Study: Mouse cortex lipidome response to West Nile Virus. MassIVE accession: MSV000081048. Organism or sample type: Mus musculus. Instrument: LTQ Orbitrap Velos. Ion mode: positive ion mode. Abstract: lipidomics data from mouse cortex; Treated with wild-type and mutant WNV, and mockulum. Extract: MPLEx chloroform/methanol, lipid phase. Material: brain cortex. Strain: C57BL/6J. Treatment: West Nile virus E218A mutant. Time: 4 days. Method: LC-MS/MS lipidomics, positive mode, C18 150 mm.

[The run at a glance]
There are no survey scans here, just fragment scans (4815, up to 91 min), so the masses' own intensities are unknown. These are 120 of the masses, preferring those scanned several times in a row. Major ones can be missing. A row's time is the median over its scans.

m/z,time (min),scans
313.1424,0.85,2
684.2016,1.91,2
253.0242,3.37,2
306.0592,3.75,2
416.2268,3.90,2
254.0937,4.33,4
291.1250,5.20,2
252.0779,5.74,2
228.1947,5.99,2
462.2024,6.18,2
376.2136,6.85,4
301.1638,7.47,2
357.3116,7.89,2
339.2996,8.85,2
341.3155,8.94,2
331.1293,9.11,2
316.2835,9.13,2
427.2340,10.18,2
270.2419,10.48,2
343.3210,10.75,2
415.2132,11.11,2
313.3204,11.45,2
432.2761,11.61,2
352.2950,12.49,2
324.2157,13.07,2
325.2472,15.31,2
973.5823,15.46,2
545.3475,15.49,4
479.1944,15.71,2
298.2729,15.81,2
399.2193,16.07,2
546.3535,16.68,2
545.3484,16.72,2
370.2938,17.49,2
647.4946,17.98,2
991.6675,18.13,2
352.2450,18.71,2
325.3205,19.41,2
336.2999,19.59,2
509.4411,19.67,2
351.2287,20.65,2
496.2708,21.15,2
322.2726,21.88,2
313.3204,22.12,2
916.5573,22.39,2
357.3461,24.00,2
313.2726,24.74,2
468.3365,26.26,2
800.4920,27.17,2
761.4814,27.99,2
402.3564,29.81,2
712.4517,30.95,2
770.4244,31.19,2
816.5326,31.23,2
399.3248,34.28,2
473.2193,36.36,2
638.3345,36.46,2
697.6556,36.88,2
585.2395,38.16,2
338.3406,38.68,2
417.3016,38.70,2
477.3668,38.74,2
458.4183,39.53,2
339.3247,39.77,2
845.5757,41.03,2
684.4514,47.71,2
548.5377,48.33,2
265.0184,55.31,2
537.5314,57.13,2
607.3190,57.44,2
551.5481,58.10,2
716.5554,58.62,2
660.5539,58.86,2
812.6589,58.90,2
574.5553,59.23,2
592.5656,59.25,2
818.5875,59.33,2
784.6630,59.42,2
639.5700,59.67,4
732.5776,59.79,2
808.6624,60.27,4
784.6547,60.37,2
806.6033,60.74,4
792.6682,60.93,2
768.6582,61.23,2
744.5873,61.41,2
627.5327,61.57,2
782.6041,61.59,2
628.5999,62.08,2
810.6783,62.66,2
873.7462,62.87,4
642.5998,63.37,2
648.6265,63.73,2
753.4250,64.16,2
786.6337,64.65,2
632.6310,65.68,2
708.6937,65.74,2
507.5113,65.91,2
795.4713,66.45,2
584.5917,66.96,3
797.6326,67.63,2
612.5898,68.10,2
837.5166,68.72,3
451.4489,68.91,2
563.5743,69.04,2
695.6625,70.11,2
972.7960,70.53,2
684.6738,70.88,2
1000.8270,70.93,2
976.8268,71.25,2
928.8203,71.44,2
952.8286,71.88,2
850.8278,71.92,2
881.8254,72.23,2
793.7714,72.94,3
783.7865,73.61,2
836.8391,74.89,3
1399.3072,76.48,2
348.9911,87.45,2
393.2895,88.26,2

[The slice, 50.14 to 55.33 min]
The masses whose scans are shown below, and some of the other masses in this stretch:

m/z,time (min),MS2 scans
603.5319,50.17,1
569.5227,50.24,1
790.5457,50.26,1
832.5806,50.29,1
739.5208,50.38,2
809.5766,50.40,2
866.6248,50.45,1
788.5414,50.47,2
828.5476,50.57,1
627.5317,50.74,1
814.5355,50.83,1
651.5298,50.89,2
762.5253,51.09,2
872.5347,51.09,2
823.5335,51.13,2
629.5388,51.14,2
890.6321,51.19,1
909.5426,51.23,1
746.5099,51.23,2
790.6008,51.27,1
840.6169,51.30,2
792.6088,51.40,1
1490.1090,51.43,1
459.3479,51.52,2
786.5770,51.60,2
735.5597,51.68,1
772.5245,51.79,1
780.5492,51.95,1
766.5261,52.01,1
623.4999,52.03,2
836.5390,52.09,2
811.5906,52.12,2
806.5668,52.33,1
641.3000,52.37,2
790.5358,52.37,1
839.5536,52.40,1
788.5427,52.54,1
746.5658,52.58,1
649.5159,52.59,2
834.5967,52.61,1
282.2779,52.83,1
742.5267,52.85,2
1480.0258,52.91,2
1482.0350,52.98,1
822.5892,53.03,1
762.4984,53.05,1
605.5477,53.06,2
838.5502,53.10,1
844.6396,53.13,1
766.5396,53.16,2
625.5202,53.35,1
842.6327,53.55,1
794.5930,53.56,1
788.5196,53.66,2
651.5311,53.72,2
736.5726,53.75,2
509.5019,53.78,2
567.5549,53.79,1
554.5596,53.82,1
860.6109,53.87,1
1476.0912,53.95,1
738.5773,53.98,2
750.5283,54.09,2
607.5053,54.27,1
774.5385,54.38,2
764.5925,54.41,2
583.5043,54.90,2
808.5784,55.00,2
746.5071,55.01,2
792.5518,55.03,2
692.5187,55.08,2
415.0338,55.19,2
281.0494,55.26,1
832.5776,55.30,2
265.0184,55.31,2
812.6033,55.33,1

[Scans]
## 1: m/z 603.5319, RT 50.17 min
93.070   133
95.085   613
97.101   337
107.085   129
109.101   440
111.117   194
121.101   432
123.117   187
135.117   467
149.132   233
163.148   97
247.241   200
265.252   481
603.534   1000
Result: C39H71O4+; most likely C39H72O5 as [M+H-H2O]+. No structure assigned. Likely class: Glycerolipids.
Assigned peaks:
  m/z 93.070 C7H9+
  m/z 95.085 C7H11+
  m/z 97.101 C7H13+
  m/z 107.085 C8H11+
  m/z 109.101 C8H13+
  m/z 111.117 C8H15+
  m/z 121.101 C9H13+
  m/z 123.117 C9H15+
  m/z 135.117 C10H15+
  m/z 149.132 C11H17+
  m/z 163.148 C12H19+
  m/z 247.241 C18H31+
  m/z 265.252 C18H33O+
  m/z 603.534 C39H71O4+ precursor

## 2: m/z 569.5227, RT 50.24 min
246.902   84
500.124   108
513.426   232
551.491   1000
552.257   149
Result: Ranked ion formulas (unconfirmed): C34H69N2O4+ 0.12.

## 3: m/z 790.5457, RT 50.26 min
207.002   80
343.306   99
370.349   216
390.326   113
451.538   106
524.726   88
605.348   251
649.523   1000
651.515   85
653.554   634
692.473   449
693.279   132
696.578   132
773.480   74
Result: Ion formula probably C42H79NO10P+. What was isolated is the M+2 isotope of that ion.

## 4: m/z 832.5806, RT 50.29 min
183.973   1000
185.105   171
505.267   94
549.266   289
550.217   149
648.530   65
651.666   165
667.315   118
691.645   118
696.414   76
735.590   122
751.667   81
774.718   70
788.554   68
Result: Composition C48H83NO8P+; not identified further. A better scan would help confirm this. Some main peaks are unassigned, so the spectrum may be mixed.

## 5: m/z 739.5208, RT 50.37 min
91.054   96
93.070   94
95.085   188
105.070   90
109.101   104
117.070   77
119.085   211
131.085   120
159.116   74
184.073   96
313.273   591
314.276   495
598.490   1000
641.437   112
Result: Fragments with one fitting formula: 159.116 C12H15+, 131.085 C10H11+, 119.085 C9H11+, 117.070 C9H9+, 109.101 C8H13+, 105.070 C8H9+, 95.085 C7H11+, 93.070 C7H9+, 91.054 C7H7+.

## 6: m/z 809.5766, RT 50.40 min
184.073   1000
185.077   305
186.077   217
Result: Tentatively the lipid PE 40:6 (C45H78NO8P, [M+NH4]+). A better scan would help confirm this.
Assigned peaks:
  m/z 184.073 C5H15NO4P+

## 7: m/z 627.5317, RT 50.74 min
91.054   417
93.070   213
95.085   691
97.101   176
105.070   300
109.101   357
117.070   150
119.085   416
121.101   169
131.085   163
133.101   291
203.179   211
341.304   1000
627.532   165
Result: Ion formula probably C41H71O4+.
Assigned peaks:
  m/z 91.054 C7H7+
  m/z 93.070 C7H9+
  m/z 95.085 C7H11+
  m/z 97.101 C7H13+
  m/z 105.070 C8H9+
  m/z 109.101 C8H13+
  m/z 117.070 C9H9+
  m/z 119.085 C9H11+
  m/z 121.101 C9H13+
  m/z 131.085 C10H11+
  m/z 133.101 C10H13+
  m/z 203.179 C15H23+
  m/z 341.304 C21H41O3+
  m/z 627.532 C41H71O4+ precursor

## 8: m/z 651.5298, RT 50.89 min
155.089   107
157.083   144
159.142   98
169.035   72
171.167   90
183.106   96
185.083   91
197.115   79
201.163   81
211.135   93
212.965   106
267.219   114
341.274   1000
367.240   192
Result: Composition C43H71O4+; not identified further. A better scan would help confirm this. Some main peaks are unassigned, so the spectrum may be mixed.

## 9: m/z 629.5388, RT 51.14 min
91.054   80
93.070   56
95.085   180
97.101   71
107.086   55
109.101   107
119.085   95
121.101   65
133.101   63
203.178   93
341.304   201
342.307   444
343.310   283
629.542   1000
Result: Ion formula probably C41H71O4+. What was isolated is the M+2 isotope of that ion.

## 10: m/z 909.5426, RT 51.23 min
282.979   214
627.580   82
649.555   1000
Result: Tentatively the lipid PI 38:4 (C47H83O13P, [M+Na]+). A better scan would help confirm this.

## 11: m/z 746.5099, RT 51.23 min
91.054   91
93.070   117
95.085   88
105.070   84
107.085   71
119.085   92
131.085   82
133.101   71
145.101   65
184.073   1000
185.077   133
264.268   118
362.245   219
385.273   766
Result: Ion formula probably C43H73NO7P+. Likely class: Glycerophospholipids. A better scan would help confirm this.
Assigned peaks:
  m/z 91.054 C7H7+
  m/z 93.070 C7H9+
  m/z 95.085 C7H11+
  m/z 105.070 C8H9+
  m/z 107.085 C8H11+
  m/z 119.085 C9H11+
  m/z 131.085 C10H11+
  m/z 133.101 C10H13+
  m/z 145.101 C11H13+
  m/z 184.073 C5H15NO4P+
  m/z 264.268 C18H34N+
  m/z 362.245 C18H37NO4P+
  m/z 385.273 C25H37O3+

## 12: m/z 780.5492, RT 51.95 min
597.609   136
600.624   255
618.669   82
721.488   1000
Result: Ion formula probably C44H79NO8P+. A better scan would help confirm this. Some main peaks are unassigned, so the spectrum may be mixed.

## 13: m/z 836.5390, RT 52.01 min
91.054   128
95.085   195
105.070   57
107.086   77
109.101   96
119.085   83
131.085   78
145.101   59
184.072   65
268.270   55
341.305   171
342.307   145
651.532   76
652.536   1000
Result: Composition C46H79NO10P+; not identified further.

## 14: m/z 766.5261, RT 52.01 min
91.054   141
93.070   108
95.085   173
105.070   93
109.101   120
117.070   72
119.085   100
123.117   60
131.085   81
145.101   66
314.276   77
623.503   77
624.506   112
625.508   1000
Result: Ion formula probably C43H75NO8P+. What was isolated is the M+2 isotope of that ion.

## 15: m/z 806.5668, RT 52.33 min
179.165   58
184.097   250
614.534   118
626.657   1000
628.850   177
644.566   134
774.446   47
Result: Ion formula probably C46H81NO8P+. Some main peaks are unassigned, so the spectrum may be mixed.

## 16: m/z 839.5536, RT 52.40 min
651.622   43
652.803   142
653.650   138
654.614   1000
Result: Ion formula probably C48H81NaO8P+. Another ion of the same compound would help confirm this.

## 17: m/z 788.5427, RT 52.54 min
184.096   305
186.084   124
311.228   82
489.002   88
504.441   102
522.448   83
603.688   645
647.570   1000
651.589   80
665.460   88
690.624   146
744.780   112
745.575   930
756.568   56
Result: Composition C42H79NO10P+; not identified further. A better scan would help confirm this.

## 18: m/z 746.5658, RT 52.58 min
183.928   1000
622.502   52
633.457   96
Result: Ion formula probably C41H81NO8P+. A better scan would help confirm this. Some main peaks are unassigned, so the spectrum may be mixed.

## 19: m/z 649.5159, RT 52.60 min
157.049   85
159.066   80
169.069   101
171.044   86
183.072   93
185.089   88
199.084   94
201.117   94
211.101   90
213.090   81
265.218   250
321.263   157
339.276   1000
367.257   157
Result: Ion formula probably C43H69O4+. A better scan would help confirm this. Some main peaks are unassigned, so the spectrum may be mixed.

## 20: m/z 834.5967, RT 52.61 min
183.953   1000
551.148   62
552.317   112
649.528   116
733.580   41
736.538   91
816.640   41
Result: Ion formula probably C48H85NO8P+.

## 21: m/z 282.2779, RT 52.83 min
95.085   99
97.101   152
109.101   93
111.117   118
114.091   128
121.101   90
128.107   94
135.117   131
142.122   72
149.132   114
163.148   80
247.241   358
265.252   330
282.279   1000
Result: Tentatively the lipid FA 18:1 amide (C18H35NO, [M+H]+).
Assigned peaks:
  m/z 95.085 C7H11+ loss of C11H25NO
  m/z 97.101 C7H13+ loss of C11H23NO
  m/z 109.101 C8H13+ loss of C10H23NO
  m/z 111.117 C8H15+ loss of C10H21NO
  m/z 114.091 C6H12NO+ loss of C12H24
  m/z 121.101 C9H13+
  m/z 128.107 C7H14NO+ loss of C11H22
  m/z 135.117 C10H15+
  m/z 142.122 C8H16NO+ loss of C10H20
  m/z 149.132 C11H17+
  m/z 247.241 C18H31+ loss of H2O + NH3
  m/z 265.252 C18H33O+ loss of NH3
  m/z 282.279 C18H36NO+ precursor

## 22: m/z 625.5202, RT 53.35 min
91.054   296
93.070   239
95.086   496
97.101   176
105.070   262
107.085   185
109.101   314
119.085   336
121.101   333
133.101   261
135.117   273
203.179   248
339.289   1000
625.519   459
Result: C41H69O4+; most likely C41H70O5 as [M+H-H2O]+. No structure assigned. Likely class: Glycerolipids.
Assigned peaks:
  m/z 91.054 C7H7+
  m/z 93.070 C7H9+
  m/z 95.086 C7H11+
  m/z 97.101 C7H13+
  m/z 105.070 C8H9+
  m/z 107.085 C8H11+
  m/z 109.101 C8H13+
  m/z 119.085 C9H11+
  m/z 121.101 C9H13+
  m/z 133.101 C10H13+
  m/z 135.117 C10H15+
  m/z 203.179 C15H23+
  m/z 339.289 C21H39O3+
  m/z 625.519 C41H69O4+ precursor

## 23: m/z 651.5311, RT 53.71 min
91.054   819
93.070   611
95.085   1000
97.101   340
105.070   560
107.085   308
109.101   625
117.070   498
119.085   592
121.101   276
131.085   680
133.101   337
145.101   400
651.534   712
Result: C43H71O4+; most likely C43H72O5 as [M+H-H2O]+. No structure assigned. Likely class: Glycerolipids.
Assigned peaks:
  m/z 91.054 C7H7+
  m/z 93.070 C7H9+
  m/z 95.085 C7H11+
  m/z 97.101 C7H13+
  m/z 105.070 C8H9+
  m/z 107.085 C8H11+
  m/z 109.101 C8H13+
  m/z 117.070 C9H9+
  m/z 119.085 C9H11+
  m/z 121.101 C9H13+
  m/z 131.085 C10H11+
  m/z 133.101 C10H13+
  m/z 145.101 C11H13+
  m/z 651.534 C43H71O4+ precursor

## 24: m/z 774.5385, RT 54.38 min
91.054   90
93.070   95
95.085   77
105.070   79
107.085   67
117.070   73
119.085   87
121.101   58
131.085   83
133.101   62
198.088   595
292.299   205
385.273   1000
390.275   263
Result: PE O-40:8, C45H76NO7P, [M+H]+ (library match). Class: ether phosphatidylethanolamine.
Assigned peaks:
  m/z 91.054 C7H7+
  m/z 93.070 C7H9+
  m/z 95.085 C7H11+
  m/z 105.070 C8H9+
  m/z 107.085 C8H11+
  m/z 117.070 C9H9+
  m/z 119.085 C9H11+
  m/z 121.101 C9H13+
  m/z 131.085 C10H11+
  m/z 133.101 C10H13+
  m/z 198.088 C6H17NO4P+
  m/z 292.299 C20H38N+
  m/z 385.273 C25H37O3+
  m/z 390.275 C20H41NO4P+

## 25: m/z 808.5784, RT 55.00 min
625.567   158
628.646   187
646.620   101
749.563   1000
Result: Ion formula probably C44H84NNaO8P+. A better scan would help confirm this.

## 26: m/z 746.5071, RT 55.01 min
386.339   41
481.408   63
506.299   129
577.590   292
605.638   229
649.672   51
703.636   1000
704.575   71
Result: Ion formula probably C41H74NNaO7P+. A better scan would help confirm this. Some main peaks are unassigned, so the spectrum may be mixed.

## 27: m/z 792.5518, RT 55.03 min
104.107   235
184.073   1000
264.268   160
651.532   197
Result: Ion formula probably C45H79NO8P+. A better scan would help confirm this.
Assigned peaks:
  m/z 104.107 C5H14NO+
  m/z 184.073 C5H15NO4P+
  m/z 264.268 C18H34N+

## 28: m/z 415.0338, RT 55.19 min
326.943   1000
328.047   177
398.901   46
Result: Reads as inorganic or metal-containing ion.

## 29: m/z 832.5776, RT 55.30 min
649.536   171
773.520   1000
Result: Ion formula probably C46H84NNaO8P+. A better scan would help confirm this.

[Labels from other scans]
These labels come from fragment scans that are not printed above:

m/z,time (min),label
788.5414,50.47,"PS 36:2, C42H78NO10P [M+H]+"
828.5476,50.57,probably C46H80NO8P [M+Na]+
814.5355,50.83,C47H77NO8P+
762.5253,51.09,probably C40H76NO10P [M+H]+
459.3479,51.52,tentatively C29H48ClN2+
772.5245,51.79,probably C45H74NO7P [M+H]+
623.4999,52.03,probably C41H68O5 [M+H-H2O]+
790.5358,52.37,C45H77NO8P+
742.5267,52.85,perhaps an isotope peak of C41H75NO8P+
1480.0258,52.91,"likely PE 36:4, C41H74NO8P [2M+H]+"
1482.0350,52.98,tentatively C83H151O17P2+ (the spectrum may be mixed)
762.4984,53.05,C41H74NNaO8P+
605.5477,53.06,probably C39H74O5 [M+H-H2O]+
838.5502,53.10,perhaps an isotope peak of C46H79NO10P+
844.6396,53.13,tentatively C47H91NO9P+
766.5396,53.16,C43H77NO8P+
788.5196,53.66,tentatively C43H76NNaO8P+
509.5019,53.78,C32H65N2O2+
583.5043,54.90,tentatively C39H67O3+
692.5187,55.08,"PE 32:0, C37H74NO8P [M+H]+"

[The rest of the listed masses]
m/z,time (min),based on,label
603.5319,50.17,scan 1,probably C39H72O5 [M+H-H2O]+
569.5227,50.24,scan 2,no label
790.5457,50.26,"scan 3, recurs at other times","perhaps an isotope peak of C42H79NO10P+ (perhaps background, or a peak's tail)"
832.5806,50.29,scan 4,probably C48H83NO8P+ (the spectrum may be mixed)
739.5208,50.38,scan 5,no label
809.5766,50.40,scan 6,"tentatively PE 40:6, C45H78NO8P [M+NH4]+"
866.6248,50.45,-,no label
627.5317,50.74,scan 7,tentatively C41H71O4+
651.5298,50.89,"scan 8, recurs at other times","probably C43H71O4+ (the spectrum may be mixed) (perhaps background, or a peak's tail)"
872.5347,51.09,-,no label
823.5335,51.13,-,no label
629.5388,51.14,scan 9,perhaps an isotope peak of C41H71O4+
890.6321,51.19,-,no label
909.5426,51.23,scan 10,"tentatively PI 38:4, C47H83O13P [M+Na]+"
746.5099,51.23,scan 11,tentatively C43H73NO7P+
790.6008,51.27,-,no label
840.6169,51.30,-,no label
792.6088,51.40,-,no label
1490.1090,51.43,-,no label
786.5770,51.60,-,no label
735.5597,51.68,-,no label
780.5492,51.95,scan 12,tentatively C44H79NO8P+ (the spectrum may be mixed)
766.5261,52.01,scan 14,perhaps an isotope peak of C43H75NO8P+
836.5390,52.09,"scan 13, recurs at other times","probably C46H79NO10P+ (perhaps background, or a peak's tail)"
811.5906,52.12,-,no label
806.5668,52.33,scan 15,tentatively C46H81NO8P+ (the spectrum may be mixed)
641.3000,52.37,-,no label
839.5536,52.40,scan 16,tentatively C48H81NaO8P+
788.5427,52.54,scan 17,probably C42H79NO10P+
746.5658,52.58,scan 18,tentatively C41H81NO8P+ (the spectrum may be mixed)
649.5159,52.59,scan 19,tentatively C43H69O4+ (the spectrum may be mixed)
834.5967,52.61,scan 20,tentatively C48H85NO8P+
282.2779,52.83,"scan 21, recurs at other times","tentatively FA 18:1 amide, C18H35NO [M+H]+, usually a lab contaminant (perhaps background, or a peak's tail)"
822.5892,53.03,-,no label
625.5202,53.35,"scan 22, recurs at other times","probably C41H70O5 [M+H-H2O]+ (perhaps background, or a peak's tail)"
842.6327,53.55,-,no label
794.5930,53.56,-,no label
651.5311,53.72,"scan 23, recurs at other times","probably C43H72O5 [M+H-H2O]+ (perhaps background, or a peak's tail)"
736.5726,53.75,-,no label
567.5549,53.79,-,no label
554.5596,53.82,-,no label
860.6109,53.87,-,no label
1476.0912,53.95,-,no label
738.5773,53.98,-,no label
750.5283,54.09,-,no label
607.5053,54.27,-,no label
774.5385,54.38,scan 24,"putatively PE O-40:8, C45H76NO7P [M+H]+"
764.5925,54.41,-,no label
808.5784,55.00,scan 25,tentatively C44H84NNaO8P+
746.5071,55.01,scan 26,tentatively C41H74NNaO7P+ (the spectrum may be mixed)
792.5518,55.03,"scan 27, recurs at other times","tentatively C45H79NO8P+ (perhaps background, or a peak's tail)"
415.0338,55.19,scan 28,probably an inorganic or metal-containing ion
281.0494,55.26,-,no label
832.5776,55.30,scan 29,tentatively C46H84NNaO8P+
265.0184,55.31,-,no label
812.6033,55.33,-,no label